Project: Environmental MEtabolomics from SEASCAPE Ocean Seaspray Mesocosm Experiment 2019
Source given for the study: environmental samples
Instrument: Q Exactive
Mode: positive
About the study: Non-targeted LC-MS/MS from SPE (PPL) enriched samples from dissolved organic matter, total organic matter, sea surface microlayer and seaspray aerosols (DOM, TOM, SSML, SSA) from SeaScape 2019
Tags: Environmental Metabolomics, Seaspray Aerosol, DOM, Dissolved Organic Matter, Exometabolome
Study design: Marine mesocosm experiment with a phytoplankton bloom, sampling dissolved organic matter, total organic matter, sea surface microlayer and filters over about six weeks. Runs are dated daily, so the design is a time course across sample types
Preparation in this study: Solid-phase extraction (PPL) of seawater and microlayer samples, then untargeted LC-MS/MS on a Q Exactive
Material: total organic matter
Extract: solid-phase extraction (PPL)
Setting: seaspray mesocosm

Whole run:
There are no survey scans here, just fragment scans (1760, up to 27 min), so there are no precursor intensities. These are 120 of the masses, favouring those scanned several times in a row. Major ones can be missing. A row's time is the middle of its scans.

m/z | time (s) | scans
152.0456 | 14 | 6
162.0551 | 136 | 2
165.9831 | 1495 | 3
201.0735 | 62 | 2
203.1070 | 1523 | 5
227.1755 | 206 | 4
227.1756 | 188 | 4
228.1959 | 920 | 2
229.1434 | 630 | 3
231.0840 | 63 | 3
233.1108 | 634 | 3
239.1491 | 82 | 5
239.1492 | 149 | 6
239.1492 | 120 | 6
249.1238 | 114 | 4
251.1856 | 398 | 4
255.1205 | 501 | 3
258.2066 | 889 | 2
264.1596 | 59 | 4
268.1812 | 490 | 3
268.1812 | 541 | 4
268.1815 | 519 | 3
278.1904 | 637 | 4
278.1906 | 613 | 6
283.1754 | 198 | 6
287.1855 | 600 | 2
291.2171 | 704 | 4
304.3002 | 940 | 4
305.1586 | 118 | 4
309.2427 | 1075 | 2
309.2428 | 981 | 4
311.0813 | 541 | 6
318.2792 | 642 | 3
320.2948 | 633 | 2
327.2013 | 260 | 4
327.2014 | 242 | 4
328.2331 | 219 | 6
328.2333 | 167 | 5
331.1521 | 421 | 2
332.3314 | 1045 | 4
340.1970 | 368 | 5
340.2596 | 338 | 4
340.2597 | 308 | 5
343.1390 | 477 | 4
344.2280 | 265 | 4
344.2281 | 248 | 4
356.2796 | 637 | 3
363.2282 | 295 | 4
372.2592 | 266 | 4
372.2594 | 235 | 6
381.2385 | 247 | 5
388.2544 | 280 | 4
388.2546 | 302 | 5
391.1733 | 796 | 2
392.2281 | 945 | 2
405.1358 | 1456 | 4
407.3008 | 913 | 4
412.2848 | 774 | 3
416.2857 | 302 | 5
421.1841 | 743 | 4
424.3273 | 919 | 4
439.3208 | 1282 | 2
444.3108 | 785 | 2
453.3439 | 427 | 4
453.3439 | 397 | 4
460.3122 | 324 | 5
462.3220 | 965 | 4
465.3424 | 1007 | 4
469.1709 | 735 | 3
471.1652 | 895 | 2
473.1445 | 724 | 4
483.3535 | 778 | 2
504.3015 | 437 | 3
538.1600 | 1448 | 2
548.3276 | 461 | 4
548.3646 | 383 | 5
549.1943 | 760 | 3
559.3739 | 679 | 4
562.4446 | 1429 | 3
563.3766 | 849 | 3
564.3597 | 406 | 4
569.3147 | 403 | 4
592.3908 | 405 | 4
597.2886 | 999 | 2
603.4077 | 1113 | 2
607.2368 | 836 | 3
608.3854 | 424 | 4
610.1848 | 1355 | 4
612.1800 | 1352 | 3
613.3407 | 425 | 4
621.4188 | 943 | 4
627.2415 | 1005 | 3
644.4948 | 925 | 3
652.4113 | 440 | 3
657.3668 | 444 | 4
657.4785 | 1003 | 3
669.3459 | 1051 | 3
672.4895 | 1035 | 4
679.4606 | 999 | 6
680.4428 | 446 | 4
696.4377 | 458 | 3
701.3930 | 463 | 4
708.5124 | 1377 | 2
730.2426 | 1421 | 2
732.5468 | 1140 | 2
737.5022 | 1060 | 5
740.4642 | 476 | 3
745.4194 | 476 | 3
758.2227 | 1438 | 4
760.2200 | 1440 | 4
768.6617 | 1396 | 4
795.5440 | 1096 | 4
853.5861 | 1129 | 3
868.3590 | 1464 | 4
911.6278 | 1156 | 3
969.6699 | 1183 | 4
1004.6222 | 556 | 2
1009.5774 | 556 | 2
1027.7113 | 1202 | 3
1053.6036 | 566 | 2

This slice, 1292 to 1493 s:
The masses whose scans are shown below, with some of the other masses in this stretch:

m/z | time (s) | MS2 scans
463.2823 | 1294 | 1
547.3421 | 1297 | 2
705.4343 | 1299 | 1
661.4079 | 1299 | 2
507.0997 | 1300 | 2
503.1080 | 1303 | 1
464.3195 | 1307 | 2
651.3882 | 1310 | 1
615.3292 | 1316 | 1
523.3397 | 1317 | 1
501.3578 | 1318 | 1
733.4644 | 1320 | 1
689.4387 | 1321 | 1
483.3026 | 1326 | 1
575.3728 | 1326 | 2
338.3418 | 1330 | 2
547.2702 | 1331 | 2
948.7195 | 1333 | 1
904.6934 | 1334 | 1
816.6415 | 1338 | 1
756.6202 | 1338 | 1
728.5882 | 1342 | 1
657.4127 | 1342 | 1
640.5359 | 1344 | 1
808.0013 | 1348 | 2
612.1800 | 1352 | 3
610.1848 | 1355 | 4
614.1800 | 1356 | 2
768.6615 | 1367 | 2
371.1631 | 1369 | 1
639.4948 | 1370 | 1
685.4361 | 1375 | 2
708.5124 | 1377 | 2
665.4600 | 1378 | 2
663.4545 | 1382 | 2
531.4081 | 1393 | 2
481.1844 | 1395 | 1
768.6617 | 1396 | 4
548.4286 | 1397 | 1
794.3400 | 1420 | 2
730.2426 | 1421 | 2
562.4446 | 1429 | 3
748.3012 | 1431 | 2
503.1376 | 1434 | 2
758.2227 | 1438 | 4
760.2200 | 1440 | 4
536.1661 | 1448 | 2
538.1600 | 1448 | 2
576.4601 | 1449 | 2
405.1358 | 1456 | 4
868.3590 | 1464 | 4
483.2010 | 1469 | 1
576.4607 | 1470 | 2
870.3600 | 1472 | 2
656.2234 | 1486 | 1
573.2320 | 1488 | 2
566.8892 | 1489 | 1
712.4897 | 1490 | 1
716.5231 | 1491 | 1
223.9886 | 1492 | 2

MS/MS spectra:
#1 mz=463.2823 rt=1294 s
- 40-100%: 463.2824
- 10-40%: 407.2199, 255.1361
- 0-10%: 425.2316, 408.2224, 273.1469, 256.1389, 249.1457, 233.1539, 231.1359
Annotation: Likely formula C28H40O4 ([M+Na]+, ion C28H40NaO4+). (p = 0.98).
Assigned peaks:
- 231.1359 C13H20NaO2+
- 233.1539 C15H21O2+
- 249.1457 C13H22NaO3+
- 255.1361 C15H20NaO2+
- 273.1469 C15H22NaO3+
- 407.2199 C24H32NaO4+ (loss of C4H8)
- 463.2824 precursor
Structure candidates for C28H40O4 [M+Na]+, most likely first:
- 0.06 CCCCCC=CC(C)=CC=CC(=O)OC1CCC2C(O)c3occ(C)c3CC2(C)C1C
- 0.06 CCCCCC=CC(C)=CC=CC(=O)OC1CCC2C(=O)C(=O)C(=C(C)C)CC2(C)C1C (in silico)
- 0.88 none of these

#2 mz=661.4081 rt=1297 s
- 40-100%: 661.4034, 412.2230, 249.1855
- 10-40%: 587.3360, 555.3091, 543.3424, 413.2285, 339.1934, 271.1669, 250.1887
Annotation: Best ion formula, uncertain: C39H58NaO7+. (p = 0.68).
Assigned peaks:
- 249.1855 C16H25O2+
- 271.1669 C16H24NaO2+
- 339.1934 C20H28NaO3+
- 412.2230 C23H33NaO5+•
- 413.2285 C23H34NaO5+
- 587.3360 C35H48NaO6+ (loss of C4H10O)
- 661.4034 precursor

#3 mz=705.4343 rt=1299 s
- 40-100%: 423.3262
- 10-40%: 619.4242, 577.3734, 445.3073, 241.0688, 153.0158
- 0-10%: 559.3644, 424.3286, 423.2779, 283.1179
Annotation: Unknown.

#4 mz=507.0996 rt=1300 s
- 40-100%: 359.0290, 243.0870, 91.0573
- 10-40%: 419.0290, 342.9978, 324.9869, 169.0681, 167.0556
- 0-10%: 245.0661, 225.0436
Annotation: Reads as siloxane background ion. (p = 0.95)

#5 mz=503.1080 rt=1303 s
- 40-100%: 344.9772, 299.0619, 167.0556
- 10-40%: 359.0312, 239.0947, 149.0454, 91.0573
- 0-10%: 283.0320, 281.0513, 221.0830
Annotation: Reads as siloxane background ion. (p = 0.95)

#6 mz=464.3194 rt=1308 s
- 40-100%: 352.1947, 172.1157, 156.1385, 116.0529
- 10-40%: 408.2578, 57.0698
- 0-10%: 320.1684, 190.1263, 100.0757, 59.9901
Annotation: Likely formula C27H45NO3S ([M+H]+, ion C27H46NO3S+). (p = 0.76).
Assigned peaks:
- 57.0698 C4H9+
- 59.9901 CH2NS+
- 100.0757 C5H10NO+
- 116.0529 C5H10NS+
- 156.1385 C9H18NO+
- 172.1157 C9H18NS+
- 190.1263 C9H20NOS+
- 320.1684 C18H26NO2S+
- 352.1947 C19H30NO3S+
- 408.2578 C23H38NO3S+ (loss of C4H8)

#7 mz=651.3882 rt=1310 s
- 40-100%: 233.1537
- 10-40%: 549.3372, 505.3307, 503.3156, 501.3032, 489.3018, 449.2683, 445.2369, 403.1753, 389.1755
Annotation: Best ion formula, uncertain: C39H55O8+. (p = 0.65).
Assigned peaks:
- 233.1537 C15H21O2+
- 389.1755 C25H25O4+
- 403.1753 C22H27O7+
- 445.2369 C29H33O4+
- 449.2683 C29H37O4+
- 489.3018 C32H41O4+
- 503.3156 C33H43O4+
- 505.3307 C33H45O4+
- 549.3372 C38H45O3+

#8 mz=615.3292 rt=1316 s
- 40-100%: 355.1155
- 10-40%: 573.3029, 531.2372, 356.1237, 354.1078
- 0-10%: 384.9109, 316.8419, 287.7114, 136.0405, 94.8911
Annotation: Formula candidates: C31H52O10P+ 0.12.

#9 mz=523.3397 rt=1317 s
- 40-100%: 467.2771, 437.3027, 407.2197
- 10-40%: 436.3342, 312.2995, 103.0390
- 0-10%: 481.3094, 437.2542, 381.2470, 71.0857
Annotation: Losses from the precursor: C4H8 to 467.2771. By mass alone: 103.0390 C4H7O3+, 71.0857 C5H11+.

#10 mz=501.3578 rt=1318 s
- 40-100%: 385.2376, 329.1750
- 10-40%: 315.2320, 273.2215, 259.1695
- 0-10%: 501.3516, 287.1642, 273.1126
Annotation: Best ion formula, uncertain: C31H49O5+. (p = 0.58).
Assigned peaks:
- 259.1695 C17H23O2+
- 273.1126 C16H17O4+
- 273.2215 C19H29O+
- 287.1642 C18H23O3+
- 315.2320 C21H31O2+
- 329.1750 C20H25O4+
- 385.2376 C24H33O4+
- 501.3516 precursor

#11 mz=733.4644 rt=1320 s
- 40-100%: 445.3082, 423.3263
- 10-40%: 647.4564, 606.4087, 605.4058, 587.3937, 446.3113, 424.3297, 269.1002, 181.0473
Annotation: Likely formula C43H66O8 ([M+Na]+, ion C43H66NaO8+). This scan alone may not settle the call. (p = 0.75).
Assigned peaks:
- 181.0473 C7H10NaO4+
- 269.1002 C11H18NaO6+
- 423.3263 C29H43O2+
- 445.3082 C29H42NaO2+
- 605.4058 C35H57O8+

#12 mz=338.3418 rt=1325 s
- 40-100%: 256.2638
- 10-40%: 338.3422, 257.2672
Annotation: Likely N-cyclohexylhexadecanamide, CCCCCCCCCCCCCCCC(=O)NC1CCCCC1 or a close isomer (C22H43NO, [M+H]+). (p = 0.75).
Assigned peaks:
- 256.2638 C16H34NO+ (loss of C6H10)
- 338.3422 precursor

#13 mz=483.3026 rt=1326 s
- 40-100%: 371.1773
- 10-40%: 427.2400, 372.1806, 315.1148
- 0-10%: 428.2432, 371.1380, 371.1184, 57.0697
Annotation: Likely formula C30H43O3P ([M+H]+, ion C30H44O3P+). (p = 0.82).
Assigned peaks:
- 57.0697 C4H9+
- 315.1148 C18H20O3P+
- 371.1773 C22H28O3P+
- 427.2400 C26H36O3P+ (loss of C4H8)
Structure candidates for C30H43O3P [M+H]+, most likely first:
- 0.21 CC(C)(C)c1cc2c(c(C(C)(C)C)c1)OP(C=O)Oc1c(cc(C(C)(C)C)cc1C(C)(C)C)C2
- 0.79 none of these

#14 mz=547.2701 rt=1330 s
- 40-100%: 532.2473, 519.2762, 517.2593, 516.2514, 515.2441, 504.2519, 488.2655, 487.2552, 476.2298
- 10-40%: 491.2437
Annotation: Best ion formula, uncertain: C34H35N4O3+. (p = 0.56).
Assigned peaks:
- 491.2437 C31H31N4O2+ (loss of C3H4O)
- 515.2441 C33H31N4O2+ (loss of CH4O)
- 516.2514 C33H32N4O2+•
- 517.2593 C33H33N4O2+ (loss of CH2O)
- 519.2762 C33H35N4O2+ (loss of CO)
- 532.2473 C33H32N4O3+•
Structure candidates for C34H34N4O3 [M+H]+, most likely first:
- 0.26 C=CC1=C(C)C2=NC1=CC1=NC(=CC3=C(C)C4=C(O)C5(OC)C(=O)CCC6C(=C5C4=N3)NC(=C2)C6C)C(CC)=C1C
- 0.12 C=CC1=C(C)C2=NC1=CC1=NC(=CC3=C(C)C4=C(O)C5(O)C(=O)CCC6C(=C5C4=N3)NC(=C2)C6(C)C)C(CC)=C1C
- 0.62 none of these

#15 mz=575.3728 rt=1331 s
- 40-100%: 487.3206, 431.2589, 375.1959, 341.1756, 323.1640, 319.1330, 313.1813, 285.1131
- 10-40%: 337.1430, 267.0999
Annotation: No confident match or formula.

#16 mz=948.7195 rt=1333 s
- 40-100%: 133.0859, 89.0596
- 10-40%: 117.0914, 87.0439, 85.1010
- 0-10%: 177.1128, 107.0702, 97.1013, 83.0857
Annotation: Likely formula C48H98O16 ([M+NH4]+, ion C48H102NO16+). (p = 0.86).
Assigned peaks:
- 83.0857 C6H11+
- 85.1010 C6H13+
- 87.0439 C4H7O2+
- 89.0596 C4H9O2+
- 97.1013 C7H13+
- 107.0702 C4H11O3+
- 117.0914 C6H13O2+
- 133.0859 C6H13O3+
- 177.1128 C8H17O4+
Structure candidates for C48H98O16 [M+NH4]+, most likely first:
- 0.48 CCCCCCCCCCCCCCCCCCOCCOCCOCCOCCOCCOCCOCCOCCOCCOCCOCCOCCOCCOCCOCCO
- 0.52 none of these

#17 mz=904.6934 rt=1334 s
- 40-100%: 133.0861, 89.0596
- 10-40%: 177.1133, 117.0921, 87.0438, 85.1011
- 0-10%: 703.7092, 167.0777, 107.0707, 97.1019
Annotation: Likely formula C46H94O15 ([M+NH4]+, ion C46H98NO15+). (p = 0.86).
Assigned peaks:
- 85.1011 C6H13+
- 87.0438 C4H7O2+
- 89.0596 C4H9O2+
- 97.1019 C7H13+
- 107.0707 C4H11O3+
- 133.0861 C6H13O3+
Structure candidates for C46H94O15 [M+NH4]+, most likely first:
- 0.48 CCCCCCCCCCCCCCCCCCOCCOCCOCCOCCOCCOCCOCCOCCOCCOCCOCCOCCOCCOCCO
- 0.52 none of these

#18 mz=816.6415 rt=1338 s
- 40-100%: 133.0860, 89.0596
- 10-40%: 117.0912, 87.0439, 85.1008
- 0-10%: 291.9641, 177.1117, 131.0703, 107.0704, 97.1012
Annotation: Likely formula C42H86O13 ([M+NH4]+, ion C42H90NO13+). (p = 0.94).
Assigned peaks:
- 85.1008 C6H13+
- 87.0439 C4H7O2+
- 89.0596 C4H9O2+
- 97.1012 C7H13+
- 107.0704 C4H11O3+
- 117.0912 C6H13O2+
- 131.0703 C6H11O3+
- 133.0860 C6H13O3+
- 177.1117 C8H17O4+

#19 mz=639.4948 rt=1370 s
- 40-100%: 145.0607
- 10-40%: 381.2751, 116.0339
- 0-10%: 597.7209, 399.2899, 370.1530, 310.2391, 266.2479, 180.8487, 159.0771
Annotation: Likely formula C36H66N2O7 ([M+H]+, ion C36H67N2O7+). This ion alone may not settle the call. (p = 0.85).
Assigned peaks:
- 116.0339 C4H6NO3+
- 145.0607 C5H9N2O3+
- 159.0771 C6H11N2O3+
- 266.2479 C17H32NO+
- 381.2751 C21H37N2O4+

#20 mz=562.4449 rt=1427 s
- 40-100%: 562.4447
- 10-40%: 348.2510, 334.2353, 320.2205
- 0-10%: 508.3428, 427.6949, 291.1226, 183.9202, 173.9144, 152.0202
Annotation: Likely formula C32H61NO5 ([M+Na]+, ion C32H61NNaO5+). (p = 0.92). Likely class: Carboxylic acids and derivatives.
Assigned peaks:
- 320.2205 C17H31NNaO3+
- 334.2353 C18H33NNaO3+
- 348.2510 C19H35NNaO3+
- 562.4447 precursor
Structure candidates for C32H61NO5 [M+Na]+, most likely first:
- 0.14 2-(8-tetradecanoyloxyhexadecanoylamino)acetic acid, CCCCCCCCCCCCCC(=O)OC(CCCCCCCC)CCCCCCC(=O)NCC(=O)O
- 0.07 CC(C)CCCCCCCCCCC(=O)OC(CCCCCCCCCCC(C)C)CC(=O)NCC(=O)O
- 0.06 CCCCCCCCCCCCCC(=O)OC(CCCCCCCCCCCCC)CC(=O)NCC(=O)O (in silico)
- 0.73 none of these

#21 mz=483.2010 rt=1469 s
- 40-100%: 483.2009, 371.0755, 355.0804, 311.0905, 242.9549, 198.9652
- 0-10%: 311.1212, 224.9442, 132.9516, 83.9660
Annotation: Formula candidates: C19H35N2O10S+ 0.09.

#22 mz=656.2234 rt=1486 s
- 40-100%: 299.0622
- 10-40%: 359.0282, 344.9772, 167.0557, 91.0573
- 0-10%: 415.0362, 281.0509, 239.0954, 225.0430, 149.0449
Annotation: Reads as siloxane background ion. (p = 0.95)

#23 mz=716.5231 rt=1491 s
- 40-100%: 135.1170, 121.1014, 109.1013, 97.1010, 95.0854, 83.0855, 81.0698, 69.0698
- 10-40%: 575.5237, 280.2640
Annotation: Likely formula C39H74NO8P ([M+H]+, ion C39H75NO8P+). (p = 0.99). Likely class: Glycerophospholipids.
Assigned peaks:
- 69.0698 C5H9+
- 81.0698 C6H9+
- 83.0855 C6H11+
- 95.0854 C7H11+
- 97.1010 C7H13+
- 109.1013 C8H13+
- 121.1014 C9H13+
- 135.1170 C10H15+
- 280.2640 C18H34NO+

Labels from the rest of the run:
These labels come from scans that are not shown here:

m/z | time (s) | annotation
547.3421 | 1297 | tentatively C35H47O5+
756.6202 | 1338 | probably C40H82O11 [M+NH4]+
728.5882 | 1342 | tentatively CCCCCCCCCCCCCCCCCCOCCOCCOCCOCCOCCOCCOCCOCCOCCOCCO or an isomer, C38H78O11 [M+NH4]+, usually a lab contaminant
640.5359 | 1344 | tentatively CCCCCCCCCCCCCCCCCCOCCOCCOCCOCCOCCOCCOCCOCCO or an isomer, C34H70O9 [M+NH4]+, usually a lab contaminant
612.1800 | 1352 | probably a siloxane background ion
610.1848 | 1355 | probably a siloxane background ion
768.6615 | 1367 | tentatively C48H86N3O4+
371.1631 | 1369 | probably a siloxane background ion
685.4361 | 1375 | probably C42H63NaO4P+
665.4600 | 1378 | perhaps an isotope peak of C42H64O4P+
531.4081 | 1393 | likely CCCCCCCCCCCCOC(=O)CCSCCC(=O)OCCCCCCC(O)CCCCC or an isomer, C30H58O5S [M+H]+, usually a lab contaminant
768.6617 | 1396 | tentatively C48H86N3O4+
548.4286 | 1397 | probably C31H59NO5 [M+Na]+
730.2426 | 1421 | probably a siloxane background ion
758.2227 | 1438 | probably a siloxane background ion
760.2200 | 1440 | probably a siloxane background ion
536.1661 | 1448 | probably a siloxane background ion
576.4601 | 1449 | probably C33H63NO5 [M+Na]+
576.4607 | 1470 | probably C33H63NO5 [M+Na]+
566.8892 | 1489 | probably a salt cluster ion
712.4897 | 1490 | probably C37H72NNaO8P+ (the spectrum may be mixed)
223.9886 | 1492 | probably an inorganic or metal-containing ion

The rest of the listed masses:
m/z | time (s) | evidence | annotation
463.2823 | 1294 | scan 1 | probably C28H40O4 [M+Na]+
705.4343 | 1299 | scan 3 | unknown
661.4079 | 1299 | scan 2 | tentatively C39H58NaO7+
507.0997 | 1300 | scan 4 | probably a siloxane background ion
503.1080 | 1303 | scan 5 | probably a siloxane background ion
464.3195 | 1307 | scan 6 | probably C27H45NO3S [M+H]+
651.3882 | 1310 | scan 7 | tentatively C39H55O8+
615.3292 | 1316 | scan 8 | unknown
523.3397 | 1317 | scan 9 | unknown
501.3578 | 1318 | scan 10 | tentatively C31H49O5+
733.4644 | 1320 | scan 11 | probably C43H66O8 [M+Na]+
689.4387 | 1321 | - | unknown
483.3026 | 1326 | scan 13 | probably C30H43O3P [M+H]+
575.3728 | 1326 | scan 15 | unknown
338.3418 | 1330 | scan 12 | likely N-cyclohexylhexadecanamide or an isomer, C22H43NO [M+H]+, usually a lab contaminant
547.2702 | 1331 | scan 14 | tentatively C34H35N4O3+
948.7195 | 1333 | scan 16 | probably C48H98O16 [M+NH4]+
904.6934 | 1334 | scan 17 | probably C46H94O15 [M+NH4]+
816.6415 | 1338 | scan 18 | probably C42H86O13 [M+NH4]+
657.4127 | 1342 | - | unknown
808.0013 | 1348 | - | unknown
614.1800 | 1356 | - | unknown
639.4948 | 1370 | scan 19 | probably C36H66N2O7 [M+H]+
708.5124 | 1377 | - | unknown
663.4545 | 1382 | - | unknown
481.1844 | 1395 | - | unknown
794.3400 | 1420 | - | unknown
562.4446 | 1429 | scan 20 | probably C32H61NO5 [M+Na]+
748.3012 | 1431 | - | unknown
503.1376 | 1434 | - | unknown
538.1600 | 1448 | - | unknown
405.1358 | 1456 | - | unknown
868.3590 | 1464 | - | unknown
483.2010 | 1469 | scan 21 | unknown
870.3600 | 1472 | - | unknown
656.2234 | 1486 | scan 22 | probably a siloxane background ion
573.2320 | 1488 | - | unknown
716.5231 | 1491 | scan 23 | probably C39H74NO8P [M+H]+